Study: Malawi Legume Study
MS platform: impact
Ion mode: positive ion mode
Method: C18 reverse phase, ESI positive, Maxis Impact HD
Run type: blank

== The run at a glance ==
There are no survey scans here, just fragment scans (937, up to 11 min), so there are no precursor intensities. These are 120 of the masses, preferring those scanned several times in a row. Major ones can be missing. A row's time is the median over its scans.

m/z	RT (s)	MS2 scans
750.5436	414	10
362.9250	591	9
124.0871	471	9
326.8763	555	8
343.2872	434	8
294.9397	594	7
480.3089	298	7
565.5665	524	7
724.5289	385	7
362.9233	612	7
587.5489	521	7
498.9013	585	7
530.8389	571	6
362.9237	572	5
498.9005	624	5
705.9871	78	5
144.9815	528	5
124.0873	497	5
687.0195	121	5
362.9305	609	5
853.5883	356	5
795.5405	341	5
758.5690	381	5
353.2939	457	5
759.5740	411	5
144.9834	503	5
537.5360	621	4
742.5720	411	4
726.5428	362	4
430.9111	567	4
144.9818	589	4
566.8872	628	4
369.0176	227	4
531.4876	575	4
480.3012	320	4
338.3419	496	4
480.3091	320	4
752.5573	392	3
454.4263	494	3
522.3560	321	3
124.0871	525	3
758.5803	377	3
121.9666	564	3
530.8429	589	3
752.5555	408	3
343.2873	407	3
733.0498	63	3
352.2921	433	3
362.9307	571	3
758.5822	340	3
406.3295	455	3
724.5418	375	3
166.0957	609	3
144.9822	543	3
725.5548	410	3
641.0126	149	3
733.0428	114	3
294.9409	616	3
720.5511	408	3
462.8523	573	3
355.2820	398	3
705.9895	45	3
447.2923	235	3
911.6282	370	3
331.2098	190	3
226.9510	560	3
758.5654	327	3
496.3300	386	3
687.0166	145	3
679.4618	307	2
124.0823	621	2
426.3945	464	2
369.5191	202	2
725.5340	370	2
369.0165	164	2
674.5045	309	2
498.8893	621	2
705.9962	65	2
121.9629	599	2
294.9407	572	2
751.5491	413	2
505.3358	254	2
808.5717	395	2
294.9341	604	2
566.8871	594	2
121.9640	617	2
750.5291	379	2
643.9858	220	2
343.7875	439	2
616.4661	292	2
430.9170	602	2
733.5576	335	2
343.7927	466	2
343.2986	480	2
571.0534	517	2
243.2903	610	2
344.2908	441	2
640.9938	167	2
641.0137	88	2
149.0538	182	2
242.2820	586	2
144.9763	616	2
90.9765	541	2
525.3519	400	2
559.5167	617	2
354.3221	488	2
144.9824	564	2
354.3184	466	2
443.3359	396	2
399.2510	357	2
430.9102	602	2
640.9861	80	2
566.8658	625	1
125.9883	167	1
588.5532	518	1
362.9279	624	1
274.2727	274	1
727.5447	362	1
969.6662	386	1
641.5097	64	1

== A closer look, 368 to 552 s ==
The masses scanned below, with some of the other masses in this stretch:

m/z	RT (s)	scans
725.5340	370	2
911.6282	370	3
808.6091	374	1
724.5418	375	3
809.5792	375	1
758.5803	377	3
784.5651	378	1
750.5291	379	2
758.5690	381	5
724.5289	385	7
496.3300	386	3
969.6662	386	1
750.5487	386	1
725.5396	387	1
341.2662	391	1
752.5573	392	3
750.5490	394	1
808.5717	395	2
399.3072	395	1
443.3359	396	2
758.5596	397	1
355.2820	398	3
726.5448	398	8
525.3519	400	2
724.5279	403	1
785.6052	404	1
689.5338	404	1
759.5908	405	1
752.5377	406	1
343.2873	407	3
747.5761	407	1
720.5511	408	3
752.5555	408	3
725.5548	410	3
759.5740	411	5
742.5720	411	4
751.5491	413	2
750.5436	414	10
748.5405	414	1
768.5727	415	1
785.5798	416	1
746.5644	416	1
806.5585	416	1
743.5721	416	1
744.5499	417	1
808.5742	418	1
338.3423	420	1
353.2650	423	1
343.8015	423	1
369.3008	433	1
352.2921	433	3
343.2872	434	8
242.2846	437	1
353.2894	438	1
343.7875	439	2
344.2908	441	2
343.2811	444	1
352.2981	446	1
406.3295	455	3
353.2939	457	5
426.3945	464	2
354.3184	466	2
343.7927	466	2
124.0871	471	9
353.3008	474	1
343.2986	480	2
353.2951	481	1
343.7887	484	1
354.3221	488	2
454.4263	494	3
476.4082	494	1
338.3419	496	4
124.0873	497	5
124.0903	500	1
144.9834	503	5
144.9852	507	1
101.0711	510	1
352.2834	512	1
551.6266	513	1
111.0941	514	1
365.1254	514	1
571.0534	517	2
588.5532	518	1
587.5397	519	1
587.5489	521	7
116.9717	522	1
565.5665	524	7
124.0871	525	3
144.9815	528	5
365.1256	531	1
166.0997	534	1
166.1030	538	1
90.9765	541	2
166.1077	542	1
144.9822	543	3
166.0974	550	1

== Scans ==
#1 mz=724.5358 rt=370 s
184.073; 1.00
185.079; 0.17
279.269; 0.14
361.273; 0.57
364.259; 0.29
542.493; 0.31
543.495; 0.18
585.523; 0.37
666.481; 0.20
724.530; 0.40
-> Unassigned.

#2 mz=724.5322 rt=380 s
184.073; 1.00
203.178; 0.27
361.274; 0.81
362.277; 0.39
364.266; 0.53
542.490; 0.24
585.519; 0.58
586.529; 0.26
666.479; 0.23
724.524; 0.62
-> The ion is C41H75NO7P+. Likely class: Glycerophospholipids. A better scan would help confirm this.
Assigned peaks: 184.073 C5H15NO4P+; 203.178 C15H23+; 361.274 C23H37O3+; 364.266 C25H34NO+; 724.524 precursor

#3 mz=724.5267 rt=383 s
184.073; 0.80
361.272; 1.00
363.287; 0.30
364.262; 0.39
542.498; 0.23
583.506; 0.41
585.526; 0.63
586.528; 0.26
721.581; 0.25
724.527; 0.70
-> The ion is C41H75NO7P+. Likely class: Glycerophospholipids.
Assigned peaks: 184.073 C5H15NO4P+; 361.272 C23H37O3+; 363.287 C23H39O3+; 583.506 C39H67O3+; 585.526 C39H69O3+

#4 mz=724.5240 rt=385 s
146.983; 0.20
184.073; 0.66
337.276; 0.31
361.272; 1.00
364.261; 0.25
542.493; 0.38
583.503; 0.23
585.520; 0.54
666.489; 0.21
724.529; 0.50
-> Ion formula probably C41H75NO7P+. Likely class: Glycerophospholipids.
Assigned peaks: 184.073 C5H15NO4P+; 361.272 C23H37O3+; 542.493 C36H64NO2+; 666.489 C38H69NO6P+ loss of C3H6O; 724.529 precursor

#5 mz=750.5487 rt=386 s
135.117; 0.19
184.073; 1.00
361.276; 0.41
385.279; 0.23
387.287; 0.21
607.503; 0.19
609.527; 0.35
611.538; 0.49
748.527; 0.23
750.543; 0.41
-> Ion formula probably C43H77NO7P+. A better scan would help confirm this.
Assigned peaks: 135.117 C10H15+; 184.073 C5H15NO4P+; 387.287 C25H39O3+; 609.527 C41H69O3+; 611.538 C41H71O3+; 750.543 precursor

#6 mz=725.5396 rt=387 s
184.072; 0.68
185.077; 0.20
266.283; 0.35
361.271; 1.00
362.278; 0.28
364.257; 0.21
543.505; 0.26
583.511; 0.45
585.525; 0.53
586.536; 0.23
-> Unassigned.

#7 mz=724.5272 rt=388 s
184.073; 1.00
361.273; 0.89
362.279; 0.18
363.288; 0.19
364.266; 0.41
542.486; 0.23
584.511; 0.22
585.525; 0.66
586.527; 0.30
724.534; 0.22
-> The ion is C41H75NO7P+. Likely class: Glycerophospholipids.
Assigned peaks: 184.073 C5H15NO4P+; 361.273 C23H37O3+; 363.288 C23H39O3+; 364.266 C25H34NO+; 585.525 C39H69O3+; 724.534 precursor

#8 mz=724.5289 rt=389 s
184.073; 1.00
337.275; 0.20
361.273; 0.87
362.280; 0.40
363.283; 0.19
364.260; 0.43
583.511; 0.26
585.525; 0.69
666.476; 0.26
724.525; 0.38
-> Ion formula probably C41H75NO7P+. Likely class: Glycerophospholipids.
Assigned peaks: 184.073 C5H15NO4P+; 337.275 C21H37O3+; 361.273 C23H37O3+; 362.280 C19H41NO3P+; 364.260 C18H39NO4P+; 583.511 C39H67O3+; 585.525 C39H69O3+; 724.525 precursor

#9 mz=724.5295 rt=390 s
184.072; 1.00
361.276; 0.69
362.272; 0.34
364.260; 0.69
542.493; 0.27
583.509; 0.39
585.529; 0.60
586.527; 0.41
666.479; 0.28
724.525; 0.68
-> Ion formula probably C41H75NO7P+. Likely class: Glycerophospholipids.
Assigned peaks: 184.072 C5H15NO4P+; 361.276 C23H37O3+; 364.260 C18H39NO4P+; 542.493 C36H64NO2+; 583.509 C39H67O3+; 724.525 precursor

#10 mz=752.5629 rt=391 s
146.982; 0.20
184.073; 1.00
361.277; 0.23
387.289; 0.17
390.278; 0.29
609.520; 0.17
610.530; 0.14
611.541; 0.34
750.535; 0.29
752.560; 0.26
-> Ion formula probably C43H79NO7P+. Likely class: Glycerophospholipids.
Assigned peaks: 184.073 C5H15NO4P+; 387.289 C25H39O3+; 610.530 C37H73NO3P+; 611.541 C41H71O3+; 752.560 precursor

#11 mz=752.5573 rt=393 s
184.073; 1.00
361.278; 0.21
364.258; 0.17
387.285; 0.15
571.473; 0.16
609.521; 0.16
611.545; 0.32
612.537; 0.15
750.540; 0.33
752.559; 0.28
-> Ion formula probably C43H79NO7P+. Likely class: Glycerophospholipids.
Assigned peaks: 184.073 C5H15NO4P+; 571.473 C37H63O4+; 611.545 C41H71O3+; 612.537 C40H70NO3+; 752.559 precursor

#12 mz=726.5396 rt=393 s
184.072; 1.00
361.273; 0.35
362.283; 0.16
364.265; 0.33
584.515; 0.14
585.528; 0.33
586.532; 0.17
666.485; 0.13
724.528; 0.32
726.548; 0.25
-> Ion formula probably C41H77NO7P+. Likely class: Glycerophospholipids.
Assigned peaks: 184.072 C5H15NO4P+; 361.273 C23H37O3+; 364.265 C25H34NO+; 584.515 C35H71NO3P+; 585.528 C39H69O3+; 586.532 C35H73NO3P+; 666.485 C38H69NO6P+ loss of C3H8O; 726.548 precursor

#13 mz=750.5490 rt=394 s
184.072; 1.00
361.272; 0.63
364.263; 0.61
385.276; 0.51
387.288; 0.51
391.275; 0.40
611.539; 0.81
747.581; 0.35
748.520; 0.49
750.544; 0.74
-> The ion is C43H77NO7P+. Likely class: Glycerophospholipids. A better scan would help confirm this.
Assigned peaks: 184.072 C5H15NO4P+; 361.272 C23H37O3+; 387.288 C25H39O3+; 611.539 C41H71O3+; 750.544 precursor

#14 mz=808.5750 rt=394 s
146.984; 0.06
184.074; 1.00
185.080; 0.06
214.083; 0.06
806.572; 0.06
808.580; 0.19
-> Ion C42H83NO11P+, likely [M+H]+ of C42H82NO11P; structure open. Likely class: Glycerophospholipids. A better scan would help confirm this.
Assigned peaks: 146.984 C4H4O4P+; 184.074 C5H15NO4P+; 185.080 C9H13O4+; 214.083 C6H17NO5P+

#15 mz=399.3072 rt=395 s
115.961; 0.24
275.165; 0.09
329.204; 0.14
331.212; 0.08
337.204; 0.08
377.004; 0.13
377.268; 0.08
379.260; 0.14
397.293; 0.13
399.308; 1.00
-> Ion formula probably C21H44NaO5+. Another ion of the same compound would help confirm this.

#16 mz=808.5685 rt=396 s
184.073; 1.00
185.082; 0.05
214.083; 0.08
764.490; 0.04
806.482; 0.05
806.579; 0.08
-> Ion C42H83NO11P+, likely [M+H]+ of C42H82NO11P; structure open. Likely class: Glycerophospholipids.
Assigned peaks: 184.073 C5H15NO4P+; 185.082 C9H13O4+; 214.083 C6H17NO5P+

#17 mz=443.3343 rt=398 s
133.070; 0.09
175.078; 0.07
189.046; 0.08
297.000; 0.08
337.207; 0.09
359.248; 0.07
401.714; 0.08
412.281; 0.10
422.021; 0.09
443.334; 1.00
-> The ion is C23H48NaO6+. Another ion of the same compound would help confirm this.

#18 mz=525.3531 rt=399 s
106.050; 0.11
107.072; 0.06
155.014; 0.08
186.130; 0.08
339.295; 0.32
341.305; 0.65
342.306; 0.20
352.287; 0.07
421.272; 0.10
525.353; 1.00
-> Low-mass fragments fit 106.050 C3H8NO3+.

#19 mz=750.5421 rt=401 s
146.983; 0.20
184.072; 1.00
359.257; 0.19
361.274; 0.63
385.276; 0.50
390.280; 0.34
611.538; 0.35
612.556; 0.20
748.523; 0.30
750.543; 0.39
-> Ion formula probably C43H77NO7P+. Likely class: Glycerophospholipids.
Assigned peaks: 146.983 C4H4O4P+; 184.072 C5H15NO4P+; 359.257 C23H35O3+; 361.274 C23H37O3+; 385.276 C25H37O3+; 390.280 C27H36NO+; 611.538 C41H71O3+; 750.543 precursor

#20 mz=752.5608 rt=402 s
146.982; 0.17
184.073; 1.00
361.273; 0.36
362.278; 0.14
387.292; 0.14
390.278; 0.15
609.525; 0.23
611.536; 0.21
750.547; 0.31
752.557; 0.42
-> Ion formula probably C43H79NO7P+. Likely class: Glycerophospholipids.
Assigned peaks: 184.073 C5H15NO4P+; 361.273 C23H37O3+; 752.557 precursor

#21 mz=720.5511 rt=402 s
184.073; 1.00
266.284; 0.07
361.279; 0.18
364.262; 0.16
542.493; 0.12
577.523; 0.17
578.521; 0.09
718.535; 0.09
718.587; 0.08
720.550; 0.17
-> [M+H]+ of PC 31:0, C39H78NO8P.
Assigned peaks: 184.073 C5H15NO4P+; 266.284 C18H36N+; 542.493 C36H64NO2+; 577.523 C37H69O4+; 720.550 precursor

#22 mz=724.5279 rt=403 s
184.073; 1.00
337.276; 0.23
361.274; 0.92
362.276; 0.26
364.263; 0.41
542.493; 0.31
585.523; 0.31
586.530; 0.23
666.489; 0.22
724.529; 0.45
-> The ion is C41H75NO7P+. Likely class: Glycerophospholipids.
Assigned peaks: 184.073 C5H15NO4P+; 337.276 C21H37O3+; 361.274 C23H37O3+; 542.493 C36H64NO2+; 585.523 C39H69O3+; 666.489 C38H69NO6P+ loss of C3H6O; 724.529 precursor

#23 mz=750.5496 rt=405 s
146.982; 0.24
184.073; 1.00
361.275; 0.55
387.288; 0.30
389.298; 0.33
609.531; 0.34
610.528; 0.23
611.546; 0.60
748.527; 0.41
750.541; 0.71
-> The ion is C43H77NO7P+. Likely class: Glycerophospholipids. A better scan would help confirm this.
Assigned peaks: 184.073 C5H15NO4P+; 361.275 C23H37O3+; 387.288 C25H39O3+; 610.528 C37H73NO3P+; 750.541 precursor

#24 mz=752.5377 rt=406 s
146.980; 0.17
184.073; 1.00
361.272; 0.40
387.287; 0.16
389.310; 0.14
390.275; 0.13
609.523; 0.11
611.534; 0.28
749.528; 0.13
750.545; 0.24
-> Not annotated.

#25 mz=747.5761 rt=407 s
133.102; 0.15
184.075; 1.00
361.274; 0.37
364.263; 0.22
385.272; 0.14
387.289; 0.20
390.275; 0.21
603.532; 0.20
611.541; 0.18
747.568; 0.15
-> Low-mass fragments fit 133.102 C10H13+.

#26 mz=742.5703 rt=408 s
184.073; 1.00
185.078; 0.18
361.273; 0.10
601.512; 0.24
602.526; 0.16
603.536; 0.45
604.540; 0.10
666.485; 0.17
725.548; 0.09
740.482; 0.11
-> Tentatively the lipid PC O-34:3 (C42H80NO7P, [M+H]+).
Assigned peaks: 184.073 C5H15NO4P+; 361.273 C23H37O3+; 602.526 C35H73NO4P+; 603.536 C39H71O4+; 725.548 C42H78O7P+ loss of NH3

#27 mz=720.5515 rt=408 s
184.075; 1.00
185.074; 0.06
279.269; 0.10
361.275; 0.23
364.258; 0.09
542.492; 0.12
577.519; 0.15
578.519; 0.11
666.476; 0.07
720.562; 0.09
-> [M+H]+ of PC 31:0, C39H78NO8P.
Assigned peaks: 279.269 C19H35O+; 361.275 C23H37O3+; 542.492 C36H64NO2+; 577.519 C37H69O4+; 720.562 precursor

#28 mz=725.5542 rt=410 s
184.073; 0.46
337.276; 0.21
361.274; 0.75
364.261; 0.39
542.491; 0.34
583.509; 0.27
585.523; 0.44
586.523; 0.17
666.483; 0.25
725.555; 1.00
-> Likely the lipid SM 36:4;O2 (C41H77N2O6P, [M+H]+).
Assigned peaks: 184.073 C5H15NO4P+; 542.491 C36H64NO2+; 666.483 C38H69NO6P+ loss of C3H9N; 725.555 precursor

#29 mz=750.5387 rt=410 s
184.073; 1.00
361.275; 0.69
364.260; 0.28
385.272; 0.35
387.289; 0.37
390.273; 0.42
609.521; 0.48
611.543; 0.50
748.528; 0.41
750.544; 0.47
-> Ion formula probably C43H77NO7P+.
Assigned peaks: 184.073 C5H15NO4P+; 361.275 C23H37O3+; 364.260 C18H39NO4P+; 387.289 C25H39O3+; 611.543 C41H71O3+; 750.544 precursor

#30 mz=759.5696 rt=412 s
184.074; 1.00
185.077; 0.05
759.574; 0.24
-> Likely the lipid PC 34:2 (C42H80NO8P, [M+H]+). What was isolated is the M+1 isotope of that ion.

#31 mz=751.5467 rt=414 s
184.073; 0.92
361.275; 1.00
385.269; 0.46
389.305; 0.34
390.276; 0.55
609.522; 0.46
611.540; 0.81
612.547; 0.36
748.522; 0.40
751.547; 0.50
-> Ion formula probably C43H77NO7P+. What was isolated is the M+1 isotope of that ion.

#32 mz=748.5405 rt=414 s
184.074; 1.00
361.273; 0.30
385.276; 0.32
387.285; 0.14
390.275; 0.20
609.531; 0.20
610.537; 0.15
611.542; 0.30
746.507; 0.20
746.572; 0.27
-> Not annotated.

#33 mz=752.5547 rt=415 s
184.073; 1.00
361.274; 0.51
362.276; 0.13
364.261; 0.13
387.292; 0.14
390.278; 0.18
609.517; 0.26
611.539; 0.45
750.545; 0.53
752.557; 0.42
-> Ion formula probably C43H79NO7P+.
Assigned peaks: 184.073 C5H15NO4P+; 361.274 C23H37O3+; 387.292 C25H39O3+; 611.539 C41H71O3+; 752.557 precursor

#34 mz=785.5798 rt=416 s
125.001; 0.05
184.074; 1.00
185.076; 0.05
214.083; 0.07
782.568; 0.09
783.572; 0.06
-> Ion formula probably C43H82N2O8P+. Another ion of the same compound would help confirm this.
Assigned peaks: 125.001 C2H6O4P+; 184.074 C5H15NO4P+; 214.083 C6H17NO5P+

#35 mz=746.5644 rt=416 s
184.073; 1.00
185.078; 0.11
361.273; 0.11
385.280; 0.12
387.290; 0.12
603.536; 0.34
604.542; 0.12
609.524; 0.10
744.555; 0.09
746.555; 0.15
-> Ion C41H81NO8P+, likely [M+H]+ of C41H80NO8P; structure open. Likely class: Glycerophospholipids.
Assigned peaks: 184.073 C5H15NO4P+; 361.273 C23H37O3+; 387.290 C25H39O3+; 603.536 C39H71O4+; 609.524 C34H74O6P+

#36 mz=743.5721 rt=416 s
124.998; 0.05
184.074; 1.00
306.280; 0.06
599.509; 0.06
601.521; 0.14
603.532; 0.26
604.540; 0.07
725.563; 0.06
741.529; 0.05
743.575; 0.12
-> Tentatively the lipid PC O-34:3 (C42H80NO7P, [M+H]+). What was isolated is the M+1 isotope of that ion.

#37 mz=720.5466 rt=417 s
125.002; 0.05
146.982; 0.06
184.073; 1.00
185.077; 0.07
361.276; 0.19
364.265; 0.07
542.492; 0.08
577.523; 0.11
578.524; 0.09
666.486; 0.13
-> Ion C39H79NO8P+, likely [M+H]+ of C39H78NO8P; structure open.
Assigned peaks: 184.073 C5H15NO4P+; 361.276 C23H37O3+; 364.265 C25H34NO+; 542.492 C36H64NO2+; 577.523 C37H69O4+; 578.524 C33H73NO4P+

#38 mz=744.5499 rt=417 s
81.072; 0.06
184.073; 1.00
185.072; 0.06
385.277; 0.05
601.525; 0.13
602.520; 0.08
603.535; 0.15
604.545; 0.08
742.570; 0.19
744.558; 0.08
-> Ion formula probably C41H79NO8P+. Likely class: Glycerophospholipids.
Assigned peaks: 184.073 C5H15NO4P+; 603.535 C39H71O4+; 604.545 C35H75NO4P+; 744.558 precursor

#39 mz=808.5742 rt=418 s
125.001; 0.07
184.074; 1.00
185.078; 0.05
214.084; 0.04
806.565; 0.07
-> Ion C42H83NO11P+, likely [M+H]+ of C42H82NO11P; structure open. Likely class: Glycerophospholipids.
Candidates, with the chance of each: CCCCCCCCCCCCCCCC(=O)OCC(COP(=O)([O-])OCC[N+](C)(C)C)OC(=O)CCCCCCCC1OOC(CCCCCCCC)O1 as [M+H]+: 45%; CCCCCCCCCCCCCCCC(=O)OCC(COP(=O)(O)OCC[N+](C)(C)C)OC(=O)CCCCCCCC1OOOC1CCCCCCCC as [M]+: 7%; not listed: 48%
Assigned peaks: 125.001 C2H6O4P+; 184.074 C5H15NO4P+; 214.084 C6H17NO5P+

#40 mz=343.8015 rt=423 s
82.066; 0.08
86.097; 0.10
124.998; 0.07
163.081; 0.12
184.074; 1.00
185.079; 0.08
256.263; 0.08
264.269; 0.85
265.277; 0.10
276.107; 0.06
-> Low-mass fragments fit 86.097 C5H12N+, 82.066 C5H8N+.

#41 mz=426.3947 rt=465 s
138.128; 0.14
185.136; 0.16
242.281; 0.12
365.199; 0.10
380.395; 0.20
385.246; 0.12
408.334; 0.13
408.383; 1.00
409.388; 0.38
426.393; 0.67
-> The ion is C26H52NO3+.
Assigned peaks: 138.128 C9H16N+; 408.383 C26H50NO2+ loss of H2O; 426.393 precursor

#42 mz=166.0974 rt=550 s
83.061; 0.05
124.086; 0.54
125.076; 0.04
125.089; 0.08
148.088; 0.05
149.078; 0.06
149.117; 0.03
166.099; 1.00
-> Ion C8H12N3O+, likely [M+H]+ of C8H11N3O; structure open. Likely class: Organonitrogen compounds.
Candidates for C8H11N3O [M+H]+, with the chance of each: N-(4,6-dimethylpyrimidin-2-yl)acetamide, CC(=O)Nc1nc(C)cc(C)n1: 5%; N-(2,5-dimethylpyrimidin-4-yl)acetamide, CC(=O)Nc1nc(C)ncc1C (in silico): 5%; not listed: 90%
Assigned peaks: 83.061 C4H7N2+ loss of C4H5NO; 124.086 C6H10N3+ loss of C2H2O; 148.088 C8H10N3+ loss of H2O; 166.099 precursor

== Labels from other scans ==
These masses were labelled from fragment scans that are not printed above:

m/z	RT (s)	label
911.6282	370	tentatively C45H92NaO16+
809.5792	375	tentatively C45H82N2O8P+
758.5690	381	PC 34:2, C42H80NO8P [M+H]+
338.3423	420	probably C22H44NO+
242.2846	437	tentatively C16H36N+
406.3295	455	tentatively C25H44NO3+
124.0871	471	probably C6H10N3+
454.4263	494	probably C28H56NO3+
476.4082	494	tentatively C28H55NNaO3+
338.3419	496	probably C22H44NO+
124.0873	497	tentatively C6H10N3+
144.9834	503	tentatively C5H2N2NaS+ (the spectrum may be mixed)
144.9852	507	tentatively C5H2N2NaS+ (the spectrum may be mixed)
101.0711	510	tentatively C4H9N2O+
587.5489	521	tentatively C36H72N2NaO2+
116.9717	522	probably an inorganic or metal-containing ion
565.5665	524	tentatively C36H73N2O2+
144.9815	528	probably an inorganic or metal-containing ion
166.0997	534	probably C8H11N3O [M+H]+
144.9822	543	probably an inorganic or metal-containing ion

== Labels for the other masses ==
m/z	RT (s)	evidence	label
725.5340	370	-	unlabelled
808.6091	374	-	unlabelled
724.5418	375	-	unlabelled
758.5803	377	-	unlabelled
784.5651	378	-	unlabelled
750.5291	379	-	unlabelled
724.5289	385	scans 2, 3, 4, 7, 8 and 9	probably C41H75NO7P+
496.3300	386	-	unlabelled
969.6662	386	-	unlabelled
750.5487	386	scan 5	tentatively C43H77NO7P+
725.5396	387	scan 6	unlabelled
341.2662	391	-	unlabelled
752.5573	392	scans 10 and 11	tentatively C43H79NO7P+
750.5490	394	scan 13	probably C43H77NO7P+
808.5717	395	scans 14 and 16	probably C42H82NO11P [M+H]+
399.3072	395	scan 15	tentatively C21H44NaO5+
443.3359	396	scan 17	probably C23H48NaO6+
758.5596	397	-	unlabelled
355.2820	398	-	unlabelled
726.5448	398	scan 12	tentatively C41H77NO7P+
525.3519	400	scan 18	unlabelled
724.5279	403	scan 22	C41H75NO7P+
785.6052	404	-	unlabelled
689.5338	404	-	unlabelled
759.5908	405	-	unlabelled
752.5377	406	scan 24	unlabelled
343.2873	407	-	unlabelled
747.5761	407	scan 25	unlabelled
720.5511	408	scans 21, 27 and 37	PC 31:0, C39H78NO8P [M+H]+
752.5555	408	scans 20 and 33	tentatively C43H79NO7P+
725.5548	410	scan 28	likely SM 36:4;O2, C41H77N2O6P [M+H]+
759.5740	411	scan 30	perhaps an isotope peak of C42H81NO8P+
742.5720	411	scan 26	tentatively PC O-34:3, C42H80NO7P [M+H]+
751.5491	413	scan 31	perhaps an isotope peak of C43H77NO7P+
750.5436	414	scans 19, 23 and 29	tentatively C43H77NO7P+
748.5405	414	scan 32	unlabelled
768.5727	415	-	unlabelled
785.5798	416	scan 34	tentatively C43H82N2O8P+
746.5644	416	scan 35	probably C41H80NO8P [M+H]+
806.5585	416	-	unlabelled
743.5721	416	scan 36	perhaps an isotope peak of C42H81NO7P+
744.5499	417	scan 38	tentatively C41H79NO8P+
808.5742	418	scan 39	probably C42H82NO11P [M+H]+
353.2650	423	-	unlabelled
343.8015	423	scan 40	unlabelled
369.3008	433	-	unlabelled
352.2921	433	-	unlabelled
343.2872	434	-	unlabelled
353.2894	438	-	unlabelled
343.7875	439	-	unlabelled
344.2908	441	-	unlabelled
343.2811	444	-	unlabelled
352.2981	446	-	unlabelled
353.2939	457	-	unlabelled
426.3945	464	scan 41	C26H52NO3+
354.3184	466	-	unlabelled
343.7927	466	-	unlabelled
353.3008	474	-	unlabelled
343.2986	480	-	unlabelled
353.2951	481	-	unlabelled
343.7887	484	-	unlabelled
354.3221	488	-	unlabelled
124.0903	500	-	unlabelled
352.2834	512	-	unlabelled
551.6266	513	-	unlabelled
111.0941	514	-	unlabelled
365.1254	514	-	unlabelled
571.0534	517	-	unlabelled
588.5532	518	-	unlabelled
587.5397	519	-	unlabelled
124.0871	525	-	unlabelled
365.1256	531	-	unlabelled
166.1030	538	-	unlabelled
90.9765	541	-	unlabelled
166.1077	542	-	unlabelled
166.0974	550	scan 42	probably C8H11N3O [M+H]+